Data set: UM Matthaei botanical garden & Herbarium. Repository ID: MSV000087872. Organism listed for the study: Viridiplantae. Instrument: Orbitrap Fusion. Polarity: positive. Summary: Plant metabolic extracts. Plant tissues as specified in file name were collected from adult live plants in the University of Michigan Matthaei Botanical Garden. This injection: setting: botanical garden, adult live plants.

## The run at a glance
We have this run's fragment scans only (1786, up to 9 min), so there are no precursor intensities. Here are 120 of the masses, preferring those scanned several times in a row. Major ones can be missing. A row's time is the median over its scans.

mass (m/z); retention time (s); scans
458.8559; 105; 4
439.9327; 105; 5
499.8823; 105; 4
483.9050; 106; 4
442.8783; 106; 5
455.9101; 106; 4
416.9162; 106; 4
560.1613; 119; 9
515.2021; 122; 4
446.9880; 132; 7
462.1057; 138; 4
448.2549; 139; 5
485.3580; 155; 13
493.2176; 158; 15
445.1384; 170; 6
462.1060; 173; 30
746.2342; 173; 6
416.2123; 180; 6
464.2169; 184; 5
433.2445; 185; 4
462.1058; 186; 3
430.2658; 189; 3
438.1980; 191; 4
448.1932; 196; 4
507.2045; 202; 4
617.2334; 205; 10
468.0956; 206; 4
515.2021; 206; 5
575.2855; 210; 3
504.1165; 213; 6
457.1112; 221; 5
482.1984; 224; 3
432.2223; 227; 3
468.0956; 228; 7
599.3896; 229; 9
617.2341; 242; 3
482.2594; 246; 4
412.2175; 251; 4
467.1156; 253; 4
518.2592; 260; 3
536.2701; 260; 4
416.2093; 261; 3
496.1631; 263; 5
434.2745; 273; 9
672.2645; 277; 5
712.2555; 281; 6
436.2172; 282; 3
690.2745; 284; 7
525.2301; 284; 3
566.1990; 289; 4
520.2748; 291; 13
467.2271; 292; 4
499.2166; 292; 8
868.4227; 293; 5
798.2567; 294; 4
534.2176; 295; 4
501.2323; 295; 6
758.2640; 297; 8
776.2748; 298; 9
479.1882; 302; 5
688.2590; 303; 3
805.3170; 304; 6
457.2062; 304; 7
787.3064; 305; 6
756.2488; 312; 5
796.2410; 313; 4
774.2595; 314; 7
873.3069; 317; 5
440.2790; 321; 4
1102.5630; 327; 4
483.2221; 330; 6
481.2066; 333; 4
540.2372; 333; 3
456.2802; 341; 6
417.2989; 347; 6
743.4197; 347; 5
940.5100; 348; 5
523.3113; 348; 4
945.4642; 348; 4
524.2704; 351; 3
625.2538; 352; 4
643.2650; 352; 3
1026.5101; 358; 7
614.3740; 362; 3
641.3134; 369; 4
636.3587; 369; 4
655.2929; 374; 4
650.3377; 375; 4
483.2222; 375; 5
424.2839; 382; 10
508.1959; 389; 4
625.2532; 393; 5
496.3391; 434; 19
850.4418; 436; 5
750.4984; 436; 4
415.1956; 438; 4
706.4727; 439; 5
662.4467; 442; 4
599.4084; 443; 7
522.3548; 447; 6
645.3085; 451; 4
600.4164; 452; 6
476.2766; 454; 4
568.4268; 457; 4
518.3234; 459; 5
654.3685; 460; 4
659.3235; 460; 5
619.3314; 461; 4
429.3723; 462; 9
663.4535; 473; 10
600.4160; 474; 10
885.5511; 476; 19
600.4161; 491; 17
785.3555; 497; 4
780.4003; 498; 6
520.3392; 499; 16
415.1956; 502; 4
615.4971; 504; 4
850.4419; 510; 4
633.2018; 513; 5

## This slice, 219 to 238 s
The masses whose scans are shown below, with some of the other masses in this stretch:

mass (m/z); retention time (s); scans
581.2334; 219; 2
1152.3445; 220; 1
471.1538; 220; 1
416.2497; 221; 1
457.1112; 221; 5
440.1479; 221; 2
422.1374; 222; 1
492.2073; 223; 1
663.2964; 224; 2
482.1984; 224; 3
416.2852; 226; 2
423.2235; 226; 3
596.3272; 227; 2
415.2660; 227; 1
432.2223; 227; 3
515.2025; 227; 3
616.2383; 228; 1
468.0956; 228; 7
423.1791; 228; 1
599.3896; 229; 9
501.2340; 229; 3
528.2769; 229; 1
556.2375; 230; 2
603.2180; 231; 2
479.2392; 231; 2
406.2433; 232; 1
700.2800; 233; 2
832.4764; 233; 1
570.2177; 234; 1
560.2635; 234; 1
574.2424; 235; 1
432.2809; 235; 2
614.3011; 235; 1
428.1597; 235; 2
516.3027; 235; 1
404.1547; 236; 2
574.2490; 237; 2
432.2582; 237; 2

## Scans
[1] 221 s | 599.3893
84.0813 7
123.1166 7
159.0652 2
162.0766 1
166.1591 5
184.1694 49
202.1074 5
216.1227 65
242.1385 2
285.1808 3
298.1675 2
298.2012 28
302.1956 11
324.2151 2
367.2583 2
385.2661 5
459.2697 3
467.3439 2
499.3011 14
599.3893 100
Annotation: Tentative formulas, best first: C31H55N2O9+, score 0.62. Assuming C31H55N2O9+: assigned product ions: 499.3011 C25H43N2O8+, 459.2697 C22H39N2O8+, 302.1956 C15H28NO5+, 298.2012 C16H28NO4+, 285.1808 C14H25N2O4+, 216.1227 C10H18NO4+, 202.1074 C9H16NO4+, 184.1694 C11H22NO+, 166.1591 C11H20N+, 123.1166 C9H15+, 84.0813 C5H10N+. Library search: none.

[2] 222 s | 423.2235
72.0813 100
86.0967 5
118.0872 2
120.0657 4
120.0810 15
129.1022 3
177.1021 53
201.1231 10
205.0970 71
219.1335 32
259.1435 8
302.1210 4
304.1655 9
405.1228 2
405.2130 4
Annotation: Ion C20H31N4O6+, likely [M+H]+ of C20H30N4O6; structure open.
Candidates for C20H30N4O6 [M+H]+, with the chance of each:
CC(C)C(NC(=O)C(Cc1ccccc1)NC(=O)CN)C(=O)NC(C(=O)O)C(C)O (in silico), p=0.13
none of these, p=0.87
Fragment ions:
72.0813 C4H10N+
86.0967 C5H12N+
120.0657 C4H10NO3+
120.0810 C8H10N+
177.1021 C10H13N2O+
201.1231 C9H17N2O3+
205.0970 C11H13N2O2+
219.1335 C9H19N2O4+
259.1435 C15H19N2O2+ (C5H12N2O4 lost)
304.1655 C16H22N3O3+ (C4H9NO3 lost)

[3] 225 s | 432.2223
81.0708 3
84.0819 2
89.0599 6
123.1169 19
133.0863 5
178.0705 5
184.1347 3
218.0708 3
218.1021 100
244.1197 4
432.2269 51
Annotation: Fragments with one fitting formula: 123.1169 C9H15+, 89.0599 C4H9O2+. No confident formula. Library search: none.

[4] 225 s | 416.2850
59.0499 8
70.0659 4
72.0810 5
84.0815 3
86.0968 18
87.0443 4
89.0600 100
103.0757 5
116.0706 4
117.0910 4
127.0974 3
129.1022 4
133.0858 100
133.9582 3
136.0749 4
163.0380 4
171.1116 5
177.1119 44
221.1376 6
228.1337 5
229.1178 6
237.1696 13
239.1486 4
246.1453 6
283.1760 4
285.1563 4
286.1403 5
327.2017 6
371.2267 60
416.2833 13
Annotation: Ion C18H42NO9+, likely [M+NH4]+ of C18H38O9; structure open.
Candidates for C18H38O9 [M+NH4]+, with the chance of each:
3,6,9,12,15,18,21,24-octaoxahexacosan-1-ol, CCOCCOCCOCCOCCOCCOCCOCCOCCO, p=0.41
none of these, p=0.59
Fragment ions:
59.0499 C3H7O+
89.0600 C4H9O2+
103.0757 C5H11O2+
133.0858 C6H13O3+
177.1119 C8H17O4+
221.1376 C10H21O5+
237.1696 C11H25O5+ (C7H17NO4 lost)
327.2017 C14H31O8+ (C4H11NO lost)
371.2267 C16H35O9+ (C2H7N lost)
416.2833 precursor

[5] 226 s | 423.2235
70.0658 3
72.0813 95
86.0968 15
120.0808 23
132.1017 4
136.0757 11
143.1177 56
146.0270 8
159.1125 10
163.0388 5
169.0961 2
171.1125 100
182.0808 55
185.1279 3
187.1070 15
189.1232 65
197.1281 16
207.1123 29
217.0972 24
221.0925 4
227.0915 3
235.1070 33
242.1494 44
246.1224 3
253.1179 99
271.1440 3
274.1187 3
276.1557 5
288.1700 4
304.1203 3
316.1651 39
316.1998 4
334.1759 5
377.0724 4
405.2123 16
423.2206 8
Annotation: Ion C20H31N4O6+, likely [M+H]+ of C20H30N4O6; structure open. Class: Polypeptides.
Fragment ions:
72.0813 C4H10N+
86.0968 C5H12N+
120.0808 C8H10N+
132.1017 C6H14NO2+
136.0757 C8H10NO+
143.1177 C7H15N2O+
159.1125 C7H15N2O2+
163.0388 C9H7O3+
171.1125 C8H15N2O2+
182.0808 C9H12NO3+
187.1070 C8H15N2O3+
189.1232 C8H17N2O3+
197.1281 C10H17N2O2+
207.1123 C11H15N2O2+
217.0972 C12H13N2O2+
235.1070 C12H15N2O3+ (C8H16N2O3 lost)
242.1494 C11H20N3O3+ (C9H11NO3 lost)
253.1179 C12H17N2O4+ (C8H14N2O2 lost)
276.1557 C11H22N3O5+ (C9H9NO lost)
288.1700 C16H22N3O2+ (C4H9NO4 lost)
316.1651 C17H22N3O3+ (C3H9NO3 lost)
334.1759 C17H24N3O4+ (C3H7NO2 lost)
405.2123 C20H29N4O5+ (H2O lost)
423.2206 precursor

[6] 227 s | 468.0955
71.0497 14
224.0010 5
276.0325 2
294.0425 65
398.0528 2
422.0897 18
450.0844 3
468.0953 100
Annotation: Level 4: C20H22NO10S+.
Fragment ions:
71.0497 C4H7O+
224.0010 C9H6NO4S+
294.0425 C13H12NO5S+ (C7H10O5 lost)
422.0897 C19H20NO8S+ (CH2O2 lost)
450.0844 C20H20NO9S+ (H2O lost)
468.0953 precursor

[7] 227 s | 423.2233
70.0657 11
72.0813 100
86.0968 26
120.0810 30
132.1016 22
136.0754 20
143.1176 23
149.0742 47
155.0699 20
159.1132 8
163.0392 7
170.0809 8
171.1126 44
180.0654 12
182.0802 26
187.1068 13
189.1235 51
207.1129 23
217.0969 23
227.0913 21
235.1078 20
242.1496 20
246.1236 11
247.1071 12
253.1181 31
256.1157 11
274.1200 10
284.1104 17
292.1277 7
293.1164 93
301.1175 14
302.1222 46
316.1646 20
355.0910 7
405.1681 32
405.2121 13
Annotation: Ion C20H31N4O6+, likely [M+H]+ of C20H30N4O6; structure open.
Candidates for C20H30N4O6 [M+H]+, with the chance of each:
CC(NC(=O)C(C)NC(=O)C(N)C(C)C)C(=O)NC(Cc1ccc(O)cc1)C(=O)O, p=0.19
COC(=O)C(NC(=O)CNC(=O)C(C)NC(=O)C(N)Cc1ccc(O)cc1)C(C)C, p=0.06
none of these, p=0.75
Fragment ions:
70.0657 C4H8N+
72.0813 C4H10N+
86.0968 C5H12N+
120.0810 C8H10N+
132.1016 C6H14NO2+
136.0754 C8H10NO+
143.1176 C7H15N2O+
155.0699 C8H11O3+
159.1132 C7H15N2O2+
163.0392 C9H7O3+
170.0809 C8H12NO3+
171.1126 C8H15N2O2+
180.0654 C9H10NO3+
187.1068 C8H15N2O3+
189.1235 C8H17N2O3+
207.1129 C11H15N2O2+
217.0969 C12H13N2O2+
227.0913 C11H15O5+ (C9H16N4O lost)
235.1078 C12H15N2O3+ (C8H16N2O3 lost)
242.1496 C11H20N3O3+ (C9H11NO3 lost)
246.1236 C13H16N3O2+ (C7H15NO4 lost)
247.1071 C13H15N2O3+ (C7H16N2O3 lost)
253.1181 C12H17N2O4+ (C8H14N2O2 lost)
256.1157 C10H16N4O4+•
274.1200 C16H18O4+•
302.1222 C11H18N4O6+•
316.1646 C17H22N3O3+ (C3H9NO3 lost)
405.2121 C20H29N4O5+ (H2O lost)

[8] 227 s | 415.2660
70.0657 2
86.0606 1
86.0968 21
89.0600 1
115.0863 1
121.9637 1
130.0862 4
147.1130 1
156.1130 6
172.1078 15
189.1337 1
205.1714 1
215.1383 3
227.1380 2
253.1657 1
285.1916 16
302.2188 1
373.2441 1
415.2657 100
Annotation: Ion C18H35N6O5+, likely [M+H]+ of C18H34N6O5; structure open. Class: Polypeptides.
Fragment ions:
70.0657 C4H8N+
86.0968 C5H12N+
115.0863 C5H11N2O+
130.0862 C6H12NO2+
147.1130 C6H15N2O2+
156.1130 C7H14N3O+
172.1078 C7H14N3O2+
189.1337 C7H17N4O2+
215.1383 C10H19N2O3+
253.1657 C12H21N4O2+ (C6H14N2O3 lost)
285.1916 C13H25N4O3+ (C5H10N2O2 lost)
415.2657 precursor

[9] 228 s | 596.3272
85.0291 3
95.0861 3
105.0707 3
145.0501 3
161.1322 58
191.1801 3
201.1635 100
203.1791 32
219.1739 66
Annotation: Ion C27H50NO13+, likely [M+NH4]+ of C27H46O13; structure open.
Fragment ions:
161.1322 C12H17+
201.1635 C15H21+
203.1791 C15H23+
219.1739 C15H23O+

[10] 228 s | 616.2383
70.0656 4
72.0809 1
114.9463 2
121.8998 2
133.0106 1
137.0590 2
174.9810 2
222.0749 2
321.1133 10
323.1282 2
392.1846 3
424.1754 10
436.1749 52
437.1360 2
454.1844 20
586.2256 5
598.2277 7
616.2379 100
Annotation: Best ion formula, uncertain: C31H38NO12+.
Fragment ions:
70.0656 C4H8N+
137.0590 C8H9O2+
323.1282 C20H19O4+
392.1846 C24H26NO4+
424.1754 C24H26NO6+ (C7H12O6 lost)
436.1749 C25H26NO6+ (C6H12O6 lost)
454.1844 C22H30O10+•
598.2277 C31H36NO11+ (H2O lost)
616.2379 precursor

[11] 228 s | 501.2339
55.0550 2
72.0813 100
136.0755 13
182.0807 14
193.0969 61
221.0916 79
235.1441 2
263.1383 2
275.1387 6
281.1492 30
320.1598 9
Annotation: Ion C25H33N4O7+, likely [M+H]+ of C25H32N4O7; structure open.
Candidates for C25H32N4O7 [M+H]+, with the chance of each:
CC(C)C(NC(=O)C(Cc1ccc(O)cc1)NC(=O)CN)C(=O)NC(Cc1ccc(O)cc1)C(=O)O (in silico), p=0.22
none of these, p=0.78
Fragment ions:
72.0813 C4H10N+
136.0755 C8H10NO+
182.0807 C9H12NO3+
193.0969 C10H13N2O2+
221.0916 C11H13N2O3+
275.1387 C15H19N2O3+
281.1492 C14H21N2O4+
320.1598 C16H22N3O4+ (C9H11NO3 lost)

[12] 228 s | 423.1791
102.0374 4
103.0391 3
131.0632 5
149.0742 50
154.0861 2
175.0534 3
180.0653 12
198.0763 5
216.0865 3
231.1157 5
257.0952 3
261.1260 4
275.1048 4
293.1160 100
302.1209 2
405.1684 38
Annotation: Ion C17H31N2O8S+, likely [M+H]+ of C17H30N2O8S; structure open.
Candidates for C17H30N2O8S [M+H]+, with the chance of each:
CC(C)(CO)C(O)C(=O)NCCC(=O)NCCSC(=O)CC(O)CCC(=O)O, p=0.11
CC(O)(CC(=O)O)CC(=O)SCCNC(=O)CCNC(=O)C(O)C(C)(C)CO (in silico), p=0.05
none of these, p=0.84
Fragment ions:
131.0632 C5H11N2S+
149.0742 C5H13N2OS+
180.0653 C9H10NO3+
198.0763 C9H12NO4+
231.1157 C10H19N2O2S+ (C7H12O6 lost)
293.1160 C11H21N2O5S+ (C6H10O3 lost)
405.1684 C17H29N2O7S+ (H2O lost)

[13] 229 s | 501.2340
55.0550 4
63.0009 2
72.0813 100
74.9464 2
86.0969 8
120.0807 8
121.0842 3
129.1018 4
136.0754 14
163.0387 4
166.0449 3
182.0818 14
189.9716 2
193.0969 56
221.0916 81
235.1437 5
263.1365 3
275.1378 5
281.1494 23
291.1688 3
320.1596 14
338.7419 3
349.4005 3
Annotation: Ion C25H33N4O7+, likely [M+H]+ of C25H32N4O7; structure open.
Candidates for C25H32N4O7 [M+H]+, with the chance of each:
CC(C)C(NC(=O)C(Cc1ccc(O)cc1)NC(=O)CN)C(=O)NC(Cc1ccc(O)cc1)C(=O)O (in silico), p=0.22
none of these, p=0.78
Fragment ions:
72.0813 C4H10N+
86.0969 C5H12N+
120.0807 C8H10N+
129.1018 C6H13N2O+
136.0754 C8H10NO+
163.0387 C9H7O3+
182.0818 C9H12NO3+
193.0969 C10H13N2O2+
221.0916 C11H13N2O3+
235.1437 C13H19N2O2+
281.1494 C14H21N2O4+
320.1596 C16H22N3O4+ (C9H11NO3 lost)

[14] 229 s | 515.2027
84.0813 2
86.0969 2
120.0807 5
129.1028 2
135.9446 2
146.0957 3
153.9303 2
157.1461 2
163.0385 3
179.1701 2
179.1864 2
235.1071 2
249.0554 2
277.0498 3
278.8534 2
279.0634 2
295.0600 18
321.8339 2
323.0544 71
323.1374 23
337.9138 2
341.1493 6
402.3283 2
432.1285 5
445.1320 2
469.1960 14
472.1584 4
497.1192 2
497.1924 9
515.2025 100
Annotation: Best ion formula, uncertain: C26H31N2O9+. This scan alone may not settle the call.
Fragment ions:
120.0807 C8H10N+
146.0957 C10H12N+
295.0600 C17H11O5+
323.0544 C18H11O6+ (C8H20N2O3 lost)
323.1374 C16H21NO6+•
341.1493 C19H21N2O4+ (C7H10O5 lost)
432.1285 C21H22NO9+ (C5H9N lost)
469.1960 C25H29N2O7+ (CH2O2 lost)
497.1924 C26H29N2O8+ (H2O lost)
515.2025 precursor

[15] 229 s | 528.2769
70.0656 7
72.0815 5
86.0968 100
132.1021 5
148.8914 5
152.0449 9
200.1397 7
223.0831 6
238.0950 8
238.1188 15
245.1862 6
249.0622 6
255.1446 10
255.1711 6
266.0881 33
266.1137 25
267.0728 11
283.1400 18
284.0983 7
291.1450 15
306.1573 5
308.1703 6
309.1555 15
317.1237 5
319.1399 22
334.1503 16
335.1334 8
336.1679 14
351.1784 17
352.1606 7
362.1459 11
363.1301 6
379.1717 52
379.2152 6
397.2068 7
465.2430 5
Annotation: Fragments with one fitting formula: 152.0449 C6H6N3O2+, 86.0968 C5H12N+, 70.0656 C4H8N+. No confident formula. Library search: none.

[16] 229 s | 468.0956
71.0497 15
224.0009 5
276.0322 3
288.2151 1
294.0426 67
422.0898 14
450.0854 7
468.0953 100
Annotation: Precursor ion composition C20H22NO10S+; no structure assigned.
Fragment ions:
71.0497 C4H7O+
224.0009 C9H6NO4S+
276.0322 C13H10NO4S+ (C7H12O6 lost)
294.0426 C13H12NO5S+ (C7H10O5 lost)
422.0898 C19H20NO8S+ (CH2O2 lost)
450.0854 C20H20NO9S+ (H2O lost)
468.0953 precursor

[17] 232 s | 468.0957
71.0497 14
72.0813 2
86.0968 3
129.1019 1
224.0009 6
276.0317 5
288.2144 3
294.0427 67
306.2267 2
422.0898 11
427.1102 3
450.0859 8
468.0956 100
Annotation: Losses from the precursor: H2O to 450.0859, CH2O2 to 422.0898. Tentative formulas, best first: C20H22NO10S+, score 0.87. Assuming C20H22NO10S+: fragments: 450.0859 C20H20NO9S+, 422.0898 C19H20NO8S+, 294.0427 C13H12NO5S+, 276.0317 C13H10NO4S+, 224.0009 C9H6NO4S+, 86.0968 C5H12N+, 71.0497 C4H7O+. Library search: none.

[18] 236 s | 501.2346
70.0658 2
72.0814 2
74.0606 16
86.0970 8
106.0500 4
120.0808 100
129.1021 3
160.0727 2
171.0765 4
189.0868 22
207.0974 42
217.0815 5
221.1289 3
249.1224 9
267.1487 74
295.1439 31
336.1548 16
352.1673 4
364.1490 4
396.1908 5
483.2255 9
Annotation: Ion C25H33N4O7+, likely [M+H]+ of C25H32N4O7; structure open. Class: Polypeptides.
Candidates for C25H32N4O7 [M+H]+, with the chance of each:
CC(O)C(NC(=O)C(Cc1ccccc1)NC(=O)C(N)Cc1ccccc1)C(=O)NC(CO)C(=O)O (in silico), p=0.11
CC(O)C(NC(=O)C(CO)NC(=O)C(Cc1ccccc1)NC(=O)C(N)Cc1ccccc1)C(=O)O (in silico), p=0.05
none of these, p=0.84
Fragment ions:
74.0606 C3H8NO+
86.0970 C5H12N+
106.0500 C3H8NO3+
120.0808 C8H10N+
171.0765 C7H11N2O3+
189.0868 C7H13N2O4+
207.0974 C7H15N2O5+
217.0815 C8H13N2O5+
249.1224 C13H17N2O3+
267.1487 C17H19N2O+
295.1439 C18H19N2O2+
336.1548 C16H22N3O5+ (C9H11NO2 lost)
364.1490 C17H22N3O6+ (C8H11NO lost)
396.1908 C22H26N3O4+ (C3H7NO3 lost)

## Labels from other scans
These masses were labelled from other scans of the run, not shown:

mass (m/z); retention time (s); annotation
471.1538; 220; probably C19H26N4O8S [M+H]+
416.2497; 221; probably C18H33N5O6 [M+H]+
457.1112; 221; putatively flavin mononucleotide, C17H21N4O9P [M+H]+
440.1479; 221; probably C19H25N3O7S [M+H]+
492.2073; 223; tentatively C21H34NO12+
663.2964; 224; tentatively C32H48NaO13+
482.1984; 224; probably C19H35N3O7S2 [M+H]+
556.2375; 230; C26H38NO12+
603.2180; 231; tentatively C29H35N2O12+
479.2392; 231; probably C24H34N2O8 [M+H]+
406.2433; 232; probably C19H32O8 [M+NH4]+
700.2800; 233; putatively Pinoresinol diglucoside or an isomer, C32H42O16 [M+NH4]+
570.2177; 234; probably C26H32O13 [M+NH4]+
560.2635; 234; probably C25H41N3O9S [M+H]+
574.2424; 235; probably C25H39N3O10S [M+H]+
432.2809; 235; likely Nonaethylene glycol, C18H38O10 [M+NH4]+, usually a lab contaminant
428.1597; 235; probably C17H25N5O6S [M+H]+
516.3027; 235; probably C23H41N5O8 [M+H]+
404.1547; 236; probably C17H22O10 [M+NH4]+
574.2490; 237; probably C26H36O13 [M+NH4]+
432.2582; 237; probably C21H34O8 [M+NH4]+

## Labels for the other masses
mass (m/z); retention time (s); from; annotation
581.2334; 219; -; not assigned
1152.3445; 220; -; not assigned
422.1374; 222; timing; probably [M+H-H2O]+ of the molecule that gives 440.1479 (C19H25N3O7S)
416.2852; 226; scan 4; probably C18H38O9 [M+NH4]+
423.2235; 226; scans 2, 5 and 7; probably C20H30N4O6 [M+H]+
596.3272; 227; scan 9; probably C27H46O13 [M+NH4]+
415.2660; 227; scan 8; probably C18H34N6O5 [M+H]+
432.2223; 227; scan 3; not assigned
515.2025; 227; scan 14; tentatively C26H31N2O9+
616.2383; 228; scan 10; tentatively C31H38NO12+
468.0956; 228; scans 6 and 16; C20H22NO10S+
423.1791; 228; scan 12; probably C17H30N2O8S [M+H]+
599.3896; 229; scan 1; not assigned
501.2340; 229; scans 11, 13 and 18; probably C25H32N4O7 [M+H]+
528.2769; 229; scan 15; not assigned
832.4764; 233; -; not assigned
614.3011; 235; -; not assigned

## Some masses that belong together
- At 221 s, 2 masses probably come from one molecule, C19H25N3O7S: 440.1479 [M+H]+ and 422.1374 [M+H-H2O]+.